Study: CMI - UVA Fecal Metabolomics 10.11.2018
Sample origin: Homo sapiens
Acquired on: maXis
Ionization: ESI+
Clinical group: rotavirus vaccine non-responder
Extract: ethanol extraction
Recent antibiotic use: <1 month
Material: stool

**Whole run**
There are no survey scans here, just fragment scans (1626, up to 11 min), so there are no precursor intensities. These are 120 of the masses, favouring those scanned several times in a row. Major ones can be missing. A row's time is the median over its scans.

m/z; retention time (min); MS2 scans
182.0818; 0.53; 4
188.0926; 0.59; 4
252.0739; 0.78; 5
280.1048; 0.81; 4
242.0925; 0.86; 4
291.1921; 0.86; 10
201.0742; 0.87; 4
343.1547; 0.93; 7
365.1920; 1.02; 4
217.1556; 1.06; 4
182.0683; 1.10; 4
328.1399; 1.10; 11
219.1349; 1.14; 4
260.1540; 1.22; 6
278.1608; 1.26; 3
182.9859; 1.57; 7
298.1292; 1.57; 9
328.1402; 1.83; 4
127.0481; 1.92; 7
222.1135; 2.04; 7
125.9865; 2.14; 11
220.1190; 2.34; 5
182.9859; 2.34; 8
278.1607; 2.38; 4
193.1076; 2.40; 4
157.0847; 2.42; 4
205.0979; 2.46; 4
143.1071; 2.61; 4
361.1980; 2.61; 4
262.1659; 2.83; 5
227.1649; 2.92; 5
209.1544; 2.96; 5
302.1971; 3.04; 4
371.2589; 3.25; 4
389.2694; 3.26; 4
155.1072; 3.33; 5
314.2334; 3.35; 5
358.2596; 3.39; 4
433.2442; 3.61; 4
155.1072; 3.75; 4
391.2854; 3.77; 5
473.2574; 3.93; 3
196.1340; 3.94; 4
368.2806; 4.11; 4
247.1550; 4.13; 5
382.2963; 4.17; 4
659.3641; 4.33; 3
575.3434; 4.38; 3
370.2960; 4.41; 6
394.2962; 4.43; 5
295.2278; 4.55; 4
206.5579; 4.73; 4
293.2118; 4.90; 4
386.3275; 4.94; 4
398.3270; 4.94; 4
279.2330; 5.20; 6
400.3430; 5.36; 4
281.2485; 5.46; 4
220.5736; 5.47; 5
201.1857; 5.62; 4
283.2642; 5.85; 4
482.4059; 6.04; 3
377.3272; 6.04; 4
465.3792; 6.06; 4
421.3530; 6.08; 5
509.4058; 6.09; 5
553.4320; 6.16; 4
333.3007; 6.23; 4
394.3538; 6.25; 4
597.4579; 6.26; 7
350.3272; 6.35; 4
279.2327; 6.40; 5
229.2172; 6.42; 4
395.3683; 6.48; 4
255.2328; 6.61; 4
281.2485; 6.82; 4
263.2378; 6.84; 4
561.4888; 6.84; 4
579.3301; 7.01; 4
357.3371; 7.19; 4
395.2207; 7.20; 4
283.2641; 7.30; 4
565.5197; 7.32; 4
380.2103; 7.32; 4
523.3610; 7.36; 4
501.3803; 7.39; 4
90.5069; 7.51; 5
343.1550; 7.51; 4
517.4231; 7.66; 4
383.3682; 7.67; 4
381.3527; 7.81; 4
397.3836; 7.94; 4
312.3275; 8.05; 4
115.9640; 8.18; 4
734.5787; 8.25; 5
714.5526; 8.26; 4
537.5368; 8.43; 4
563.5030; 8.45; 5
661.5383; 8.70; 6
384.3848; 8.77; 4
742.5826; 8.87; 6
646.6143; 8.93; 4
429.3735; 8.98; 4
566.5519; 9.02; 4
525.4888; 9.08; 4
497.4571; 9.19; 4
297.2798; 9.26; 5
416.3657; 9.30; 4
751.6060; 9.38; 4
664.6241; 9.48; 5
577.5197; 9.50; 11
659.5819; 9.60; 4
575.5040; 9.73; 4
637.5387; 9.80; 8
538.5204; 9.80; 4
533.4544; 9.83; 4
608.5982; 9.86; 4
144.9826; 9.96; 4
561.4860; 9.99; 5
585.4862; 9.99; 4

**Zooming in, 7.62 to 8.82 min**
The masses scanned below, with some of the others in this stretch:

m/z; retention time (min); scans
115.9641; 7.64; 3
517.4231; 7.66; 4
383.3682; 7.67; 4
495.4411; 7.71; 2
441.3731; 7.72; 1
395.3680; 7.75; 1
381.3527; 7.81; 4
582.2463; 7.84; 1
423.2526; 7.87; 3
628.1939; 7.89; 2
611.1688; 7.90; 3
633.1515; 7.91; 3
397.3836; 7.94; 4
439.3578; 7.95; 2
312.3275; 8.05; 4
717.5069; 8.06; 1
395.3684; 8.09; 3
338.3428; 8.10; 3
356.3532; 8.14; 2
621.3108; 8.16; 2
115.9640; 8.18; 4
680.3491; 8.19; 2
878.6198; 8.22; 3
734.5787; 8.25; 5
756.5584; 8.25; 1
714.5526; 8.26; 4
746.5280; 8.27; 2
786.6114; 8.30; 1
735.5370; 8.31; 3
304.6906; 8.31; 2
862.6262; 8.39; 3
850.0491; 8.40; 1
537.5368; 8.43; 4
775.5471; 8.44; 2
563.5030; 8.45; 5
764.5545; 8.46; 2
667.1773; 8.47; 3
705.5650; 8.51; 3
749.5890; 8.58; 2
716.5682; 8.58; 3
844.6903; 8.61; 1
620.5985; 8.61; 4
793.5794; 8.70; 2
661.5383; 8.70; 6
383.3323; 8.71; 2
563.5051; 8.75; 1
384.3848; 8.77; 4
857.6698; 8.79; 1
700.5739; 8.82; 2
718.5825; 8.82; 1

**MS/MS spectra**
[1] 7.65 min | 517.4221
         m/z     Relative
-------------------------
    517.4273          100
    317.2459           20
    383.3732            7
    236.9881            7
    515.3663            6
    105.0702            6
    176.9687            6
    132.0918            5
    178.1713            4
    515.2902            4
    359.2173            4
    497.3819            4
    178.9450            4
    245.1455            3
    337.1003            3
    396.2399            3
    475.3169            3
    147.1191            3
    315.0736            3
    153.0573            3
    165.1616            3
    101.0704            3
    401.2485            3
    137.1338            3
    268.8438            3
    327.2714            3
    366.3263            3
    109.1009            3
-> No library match. Formula: undetermined. Small ions: 109.1009 C8H13+, 105.0702 C8H9+, 101.0704 C4H9N2O+.

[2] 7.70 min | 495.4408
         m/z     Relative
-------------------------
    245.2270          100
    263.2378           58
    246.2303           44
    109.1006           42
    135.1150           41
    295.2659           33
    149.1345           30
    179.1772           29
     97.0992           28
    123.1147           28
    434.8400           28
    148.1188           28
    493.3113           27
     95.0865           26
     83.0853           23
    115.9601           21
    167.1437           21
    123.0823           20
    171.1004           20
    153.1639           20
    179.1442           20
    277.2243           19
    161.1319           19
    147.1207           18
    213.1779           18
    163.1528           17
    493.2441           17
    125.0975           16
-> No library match. Formula: undetermined. Small ions: 167.1437 C11H19O+, 153.1639 C11H21+, 83.0853 C6H11+.

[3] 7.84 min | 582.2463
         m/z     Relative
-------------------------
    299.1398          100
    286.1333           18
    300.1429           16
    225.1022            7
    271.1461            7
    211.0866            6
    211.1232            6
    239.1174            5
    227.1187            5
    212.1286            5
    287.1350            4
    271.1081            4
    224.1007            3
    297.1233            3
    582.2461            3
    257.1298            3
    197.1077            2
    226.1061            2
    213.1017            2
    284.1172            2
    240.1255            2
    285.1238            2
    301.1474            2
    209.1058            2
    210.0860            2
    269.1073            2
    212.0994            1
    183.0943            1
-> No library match. Tentative formulas, best first: C30H36N3O9+ 0.14.

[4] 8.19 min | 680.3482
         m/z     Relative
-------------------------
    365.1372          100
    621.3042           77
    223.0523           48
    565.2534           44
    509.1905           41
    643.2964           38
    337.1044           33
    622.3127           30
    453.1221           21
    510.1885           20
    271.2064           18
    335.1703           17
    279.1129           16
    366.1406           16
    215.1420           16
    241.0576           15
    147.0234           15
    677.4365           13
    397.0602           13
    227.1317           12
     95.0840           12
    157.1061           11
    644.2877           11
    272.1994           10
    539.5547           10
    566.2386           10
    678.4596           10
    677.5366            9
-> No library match. Formula: undetermined.

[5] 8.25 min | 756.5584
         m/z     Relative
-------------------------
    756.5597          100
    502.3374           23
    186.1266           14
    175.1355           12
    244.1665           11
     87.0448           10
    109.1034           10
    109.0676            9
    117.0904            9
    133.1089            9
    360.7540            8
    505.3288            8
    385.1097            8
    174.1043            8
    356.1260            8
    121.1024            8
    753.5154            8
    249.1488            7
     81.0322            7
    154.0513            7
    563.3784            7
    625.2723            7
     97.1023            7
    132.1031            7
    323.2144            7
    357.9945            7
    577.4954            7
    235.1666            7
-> Best ion formula, uncertain: C40H79NNaO10+. This ion alone may not settle the call.

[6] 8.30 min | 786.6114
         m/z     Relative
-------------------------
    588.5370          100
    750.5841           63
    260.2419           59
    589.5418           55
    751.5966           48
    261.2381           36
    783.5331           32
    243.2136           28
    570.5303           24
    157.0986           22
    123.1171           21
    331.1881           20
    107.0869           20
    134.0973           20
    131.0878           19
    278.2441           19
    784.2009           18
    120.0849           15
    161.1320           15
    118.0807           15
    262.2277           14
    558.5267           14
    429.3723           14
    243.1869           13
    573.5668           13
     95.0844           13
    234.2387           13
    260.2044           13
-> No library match. Formula: undetermined. Small ions: 161.1320 C12H17+, 134.0973 C9H12N+, 123.1171 C9H15+.

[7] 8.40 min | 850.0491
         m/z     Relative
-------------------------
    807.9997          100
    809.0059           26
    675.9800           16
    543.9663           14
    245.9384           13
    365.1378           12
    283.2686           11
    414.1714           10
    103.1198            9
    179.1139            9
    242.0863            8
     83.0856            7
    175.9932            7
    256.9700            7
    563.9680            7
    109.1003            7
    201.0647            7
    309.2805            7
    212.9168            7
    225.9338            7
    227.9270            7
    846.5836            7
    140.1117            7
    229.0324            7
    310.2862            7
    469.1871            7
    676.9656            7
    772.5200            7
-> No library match. Formula: undetermined. Neutral losses: C3H6 to 807.9997. Small ions: 83.0856 C6H11+.

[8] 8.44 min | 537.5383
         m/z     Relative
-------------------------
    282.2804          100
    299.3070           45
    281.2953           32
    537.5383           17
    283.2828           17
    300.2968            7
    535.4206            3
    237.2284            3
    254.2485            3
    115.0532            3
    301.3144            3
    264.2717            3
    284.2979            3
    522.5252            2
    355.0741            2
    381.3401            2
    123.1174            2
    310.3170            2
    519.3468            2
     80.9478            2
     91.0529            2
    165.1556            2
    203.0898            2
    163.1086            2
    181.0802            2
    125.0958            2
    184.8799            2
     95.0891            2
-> Tentatively N-[2-(hexadecanoylamino)ethyl]hexadecanamide, CCCCCCCCCCCCCCCC(=O)NCCNC(=O)CCCCCCCCCCCCCCC or a related isomer (C34H68N2O2, [M+H]+). Likely class: Fatty Acyls.

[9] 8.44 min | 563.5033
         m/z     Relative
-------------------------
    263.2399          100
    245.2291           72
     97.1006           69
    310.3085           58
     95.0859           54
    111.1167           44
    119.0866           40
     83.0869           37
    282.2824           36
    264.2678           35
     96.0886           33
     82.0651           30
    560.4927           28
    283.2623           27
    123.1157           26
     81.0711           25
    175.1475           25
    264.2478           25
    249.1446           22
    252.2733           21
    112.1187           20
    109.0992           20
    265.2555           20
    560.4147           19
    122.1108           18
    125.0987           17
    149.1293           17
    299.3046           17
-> Best ion formula, uncertain: C36H67O4+. A better scan would help confirm this. Much of the strong signal is not assigned to this ion.

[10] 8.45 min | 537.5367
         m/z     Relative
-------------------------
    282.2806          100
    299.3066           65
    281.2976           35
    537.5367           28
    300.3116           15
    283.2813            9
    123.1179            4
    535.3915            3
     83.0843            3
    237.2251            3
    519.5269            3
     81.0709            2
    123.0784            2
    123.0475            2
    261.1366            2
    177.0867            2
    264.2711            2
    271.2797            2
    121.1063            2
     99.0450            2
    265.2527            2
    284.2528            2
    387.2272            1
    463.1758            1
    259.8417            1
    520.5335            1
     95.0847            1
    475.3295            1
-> Likely formula C34H68N2O2 ([M+H]+, ion C34H69N2O2+). A better scan would help confirm this.
Candidates for C34H68N2O2 [M+H]+, with the chance of each: N-[2-(hexadecanoylamino)ethyl]hexadecanamide, CCCCCCCCCCCCCCCC(=O)NCCNC(=O)CCCCCCCCCCCCCCC 20% | 2-hexyl-N-[2-(2-hexyldecanoylamino)ethyl]decanamide, CCCCCCCCC(CCCCCC)C(=O)NCCNC(=O)C(CCCCCC)CCCCCCCC 6% | other 74%

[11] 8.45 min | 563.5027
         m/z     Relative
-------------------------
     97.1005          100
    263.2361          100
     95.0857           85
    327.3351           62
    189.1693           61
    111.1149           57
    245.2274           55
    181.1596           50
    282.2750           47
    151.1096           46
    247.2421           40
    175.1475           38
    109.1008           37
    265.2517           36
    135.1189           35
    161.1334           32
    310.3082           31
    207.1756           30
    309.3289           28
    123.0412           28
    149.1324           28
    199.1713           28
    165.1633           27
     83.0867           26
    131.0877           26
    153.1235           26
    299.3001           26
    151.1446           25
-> Best ion formula, uncertain: C36H67O4+. A better scan would help confirm this.

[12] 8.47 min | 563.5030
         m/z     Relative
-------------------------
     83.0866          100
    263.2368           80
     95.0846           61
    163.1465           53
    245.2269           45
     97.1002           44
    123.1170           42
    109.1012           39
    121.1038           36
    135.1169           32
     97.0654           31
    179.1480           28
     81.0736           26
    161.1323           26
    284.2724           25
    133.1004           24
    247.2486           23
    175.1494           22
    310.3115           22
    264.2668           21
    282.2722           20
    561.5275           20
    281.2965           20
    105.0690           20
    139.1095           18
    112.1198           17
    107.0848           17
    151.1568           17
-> Best ion formula, uncertain: C36H67O4+. A better scan would help confirm this.

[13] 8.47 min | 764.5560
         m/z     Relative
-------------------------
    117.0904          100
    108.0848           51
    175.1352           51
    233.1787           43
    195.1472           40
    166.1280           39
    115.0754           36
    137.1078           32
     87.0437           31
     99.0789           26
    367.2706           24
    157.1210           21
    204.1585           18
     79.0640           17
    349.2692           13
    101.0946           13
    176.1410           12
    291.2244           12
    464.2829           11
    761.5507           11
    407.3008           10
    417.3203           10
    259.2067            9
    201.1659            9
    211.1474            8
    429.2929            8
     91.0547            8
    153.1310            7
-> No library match. Formula: undetermined. Small ions: 137.1078 C8H13N2+, 115.0754 C6H11O2+, 91.0547 C7H7+, 87.0437 C4H7O2+.

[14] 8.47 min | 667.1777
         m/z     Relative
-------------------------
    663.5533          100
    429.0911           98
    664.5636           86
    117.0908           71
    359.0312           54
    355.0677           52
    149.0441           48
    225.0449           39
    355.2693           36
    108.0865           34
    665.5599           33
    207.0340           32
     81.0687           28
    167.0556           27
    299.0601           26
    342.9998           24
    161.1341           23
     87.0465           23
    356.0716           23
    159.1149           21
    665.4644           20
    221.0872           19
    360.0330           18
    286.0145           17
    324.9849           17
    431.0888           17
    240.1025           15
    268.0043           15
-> Reads as siloxane background ion. A better scan would help confirm this.

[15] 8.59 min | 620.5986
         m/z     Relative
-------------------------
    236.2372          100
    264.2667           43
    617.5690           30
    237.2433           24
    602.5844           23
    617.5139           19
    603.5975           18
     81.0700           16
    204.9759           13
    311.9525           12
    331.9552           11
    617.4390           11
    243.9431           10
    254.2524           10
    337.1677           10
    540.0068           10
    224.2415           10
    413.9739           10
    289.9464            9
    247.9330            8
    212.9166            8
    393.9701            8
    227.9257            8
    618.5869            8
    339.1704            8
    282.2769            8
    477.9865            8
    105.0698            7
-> Likely formula C40H77NO3 ([M+H]+, ion C40H78NO3+).

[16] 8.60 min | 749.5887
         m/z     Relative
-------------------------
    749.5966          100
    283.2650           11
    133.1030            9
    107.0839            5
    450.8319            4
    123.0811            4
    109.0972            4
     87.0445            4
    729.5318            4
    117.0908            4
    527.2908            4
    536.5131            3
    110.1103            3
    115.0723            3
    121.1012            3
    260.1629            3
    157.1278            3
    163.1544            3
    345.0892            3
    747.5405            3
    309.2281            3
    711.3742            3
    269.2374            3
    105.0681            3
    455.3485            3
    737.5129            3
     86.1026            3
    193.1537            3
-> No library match. Formula: undetermined. Small ions: 123.0811 C8H11O+, 121.1012 C9H13+, 87.0445 C4H7O2+.

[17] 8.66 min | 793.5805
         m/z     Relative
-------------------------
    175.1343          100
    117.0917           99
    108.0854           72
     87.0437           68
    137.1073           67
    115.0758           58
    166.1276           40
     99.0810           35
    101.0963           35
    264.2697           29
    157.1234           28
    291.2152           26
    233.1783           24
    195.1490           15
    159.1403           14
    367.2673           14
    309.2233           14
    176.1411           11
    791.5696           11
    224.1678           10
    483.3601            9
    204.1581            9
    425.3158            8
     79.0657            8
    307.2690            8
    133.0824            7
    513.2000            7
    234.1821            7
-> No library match. Formula: undetermined. Small ions: 137.1073 C8H13N2+, 117.0917 C6H13O2+, 115.0758 C6H11O2+, 99.0810 C6H11O+, 87.0437 C4H7O2+.

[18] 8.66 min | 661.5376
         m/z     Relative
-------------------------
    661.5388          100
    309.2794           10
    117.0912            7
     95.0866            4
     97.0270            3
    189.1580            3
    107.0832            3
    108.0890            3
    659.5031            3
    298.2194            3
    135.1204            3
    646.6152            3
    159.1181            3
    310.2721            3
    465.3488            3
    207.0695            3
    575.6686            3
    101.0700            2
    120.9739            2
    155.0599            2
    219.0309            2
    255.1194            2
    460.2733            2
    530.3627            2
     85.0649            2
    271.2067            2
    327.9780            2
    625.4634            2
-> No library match. Formula: undetermined. Small ions: 117.0912 C6H13O2+, 85.0649 C5H9O+.

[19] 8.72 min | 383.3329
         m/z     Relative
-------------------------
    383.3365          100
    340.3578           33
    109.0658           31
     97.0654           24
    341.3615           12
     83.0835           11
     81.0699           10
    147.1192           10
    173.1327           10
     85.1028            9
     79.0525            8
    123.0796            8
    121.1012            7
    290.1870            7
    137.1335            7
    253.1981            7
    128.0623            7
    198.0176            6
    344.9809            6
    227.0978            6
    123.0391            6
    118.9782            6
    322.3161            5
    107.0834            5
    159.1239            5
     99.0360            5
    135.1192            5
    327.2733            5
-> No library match. Formula: undetermined. Small ions: 173.1327 C13H17+, 159.1239 C6H15N4O+, 121.1012 C9H13+, 97.0654 C6H9O+, 81.0699 C6H9+.

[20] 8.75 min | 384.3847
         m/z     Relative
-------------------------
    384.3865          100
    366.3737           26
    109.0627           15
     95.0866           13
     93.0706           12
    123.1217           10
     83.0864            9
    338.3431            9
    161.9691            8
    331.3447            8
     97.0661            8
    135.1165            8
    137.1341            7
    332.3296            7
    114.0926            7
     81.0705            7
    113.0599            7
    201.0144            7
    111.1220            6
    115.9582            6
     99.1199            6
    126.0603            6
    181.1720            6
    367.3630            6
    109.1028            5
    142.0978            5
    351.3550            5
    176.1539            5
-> Composition C24H50NO2+; not identified further.

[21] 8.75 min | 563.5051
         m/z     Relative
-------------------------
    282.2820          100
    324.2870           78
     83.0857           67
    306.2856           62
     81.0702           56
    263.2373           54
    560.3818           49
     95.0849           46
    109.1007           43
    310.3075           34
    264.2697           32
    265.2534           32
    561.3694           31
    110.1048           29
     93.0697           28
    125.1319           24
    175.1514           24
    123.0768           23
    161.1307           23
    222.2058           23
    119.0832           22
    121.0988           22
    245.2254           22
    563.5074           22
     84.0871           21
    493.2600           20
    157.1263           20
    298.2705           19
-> Best ion formula, uncertain: C36H67O4+. Much of the strong signal is not assigned to this ion.

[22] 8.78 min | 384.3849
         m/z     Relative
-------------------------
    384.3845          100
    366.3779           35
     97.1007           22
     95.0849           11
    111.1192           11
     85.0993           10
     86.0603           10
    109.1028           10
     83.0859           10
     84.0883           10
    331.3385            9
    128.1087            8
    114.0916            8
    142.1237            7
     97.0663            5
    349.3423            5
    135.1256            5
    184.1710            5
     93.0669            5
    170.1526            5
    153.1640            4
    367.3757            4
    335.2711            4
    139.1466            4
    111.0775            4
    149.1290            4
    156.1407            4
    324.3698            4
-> Composition C24H50NO2+; not identified further.

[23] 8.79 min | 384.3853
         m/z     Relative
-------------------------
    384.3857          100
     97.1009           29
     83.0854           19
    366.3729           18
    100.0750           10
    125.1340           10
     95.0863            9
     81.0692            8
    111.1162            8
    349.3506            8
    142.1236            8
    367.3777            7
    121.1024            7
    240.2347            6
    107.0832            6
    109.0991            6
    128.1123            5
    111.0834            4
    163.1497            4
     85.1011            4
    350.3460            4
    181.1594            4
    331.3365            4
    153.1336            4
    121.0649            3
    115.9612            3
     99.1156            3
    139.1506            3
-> Best ion formula, uncertain: C24H50NO2+.

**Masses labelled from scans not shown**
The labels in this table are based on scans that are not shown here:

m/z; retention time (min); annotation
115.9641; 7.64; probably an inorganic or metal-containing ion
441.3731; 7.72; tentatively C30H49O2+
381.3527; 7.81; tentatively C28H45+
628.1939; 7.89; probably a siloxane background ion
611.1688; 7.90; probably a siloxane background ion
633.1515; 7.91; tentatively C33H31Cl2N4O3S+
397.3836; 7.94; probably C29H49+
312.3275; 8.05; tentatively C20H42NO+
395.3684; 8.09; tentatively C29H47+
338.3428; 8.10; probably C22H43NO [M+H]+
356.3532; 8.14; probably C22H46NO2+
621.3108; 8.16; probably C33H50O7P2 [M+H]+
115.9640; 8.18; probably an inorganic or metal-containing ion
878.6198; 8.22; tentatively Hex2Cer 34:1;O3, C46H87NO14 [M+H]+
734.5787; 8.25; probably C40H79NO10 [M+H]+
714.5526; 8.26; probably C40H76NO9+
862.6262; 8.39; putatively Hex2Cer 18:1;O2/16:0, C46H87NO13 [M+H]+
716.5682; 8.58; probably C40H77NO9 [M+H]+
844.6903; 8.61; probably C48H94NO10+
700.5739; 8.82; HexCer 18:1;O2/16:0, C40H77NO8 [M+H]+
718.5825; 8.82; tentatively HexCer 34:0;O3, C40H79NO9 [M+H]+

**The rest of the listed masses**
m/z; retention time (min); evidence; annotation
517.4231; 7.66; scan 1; unknown
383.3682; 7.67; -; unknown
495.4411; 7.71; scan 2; unknown
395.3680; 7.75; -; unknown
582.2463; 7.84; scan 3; unknown
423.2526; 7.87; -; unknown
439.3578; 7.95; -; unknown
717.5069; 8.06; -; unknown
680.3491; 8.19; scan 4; unknown
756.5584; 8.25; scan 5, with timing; probably [M+Na]+ of the molecule that gives 734.5787 (C40H79NO10)
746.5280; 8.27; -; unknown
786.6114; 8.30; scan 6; unknown
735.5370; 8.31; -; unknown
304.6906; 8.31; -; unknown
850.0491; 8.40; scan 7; unknown
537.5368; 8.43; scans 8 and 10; tentatively N-[2-(hexadecanoylamino)ethyl]hexadecanamide or an isomer, C34H68N2O2 [M+H]+, usually a lab contaminant
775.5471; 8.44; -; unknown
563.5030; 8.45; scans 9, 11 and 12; tentatively C36H67O4+ (the spectrum may be mixed)
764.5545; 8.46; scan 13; unknown
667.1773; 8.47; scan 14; probably a siloxane background ion
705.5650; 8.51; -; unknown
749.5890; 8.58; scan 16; unknown
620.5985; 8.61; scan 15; probably C40H77NO3 [M+H]+
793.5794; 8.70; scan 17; unknown
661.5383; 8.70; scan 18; unknown
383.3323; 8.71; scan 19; unknown
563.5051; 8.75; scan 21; tentatively C36H67O4+ (the spectrum may be mixed)
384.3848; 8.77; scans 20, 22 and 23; probably C24H50NO2+
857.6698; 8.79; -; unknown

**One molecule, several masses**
- At 8.25 min, 2 masses probably come from one molecule, C40H79NO10: 734.5787 [M+H]+ and 756.5584 [M+Na]+.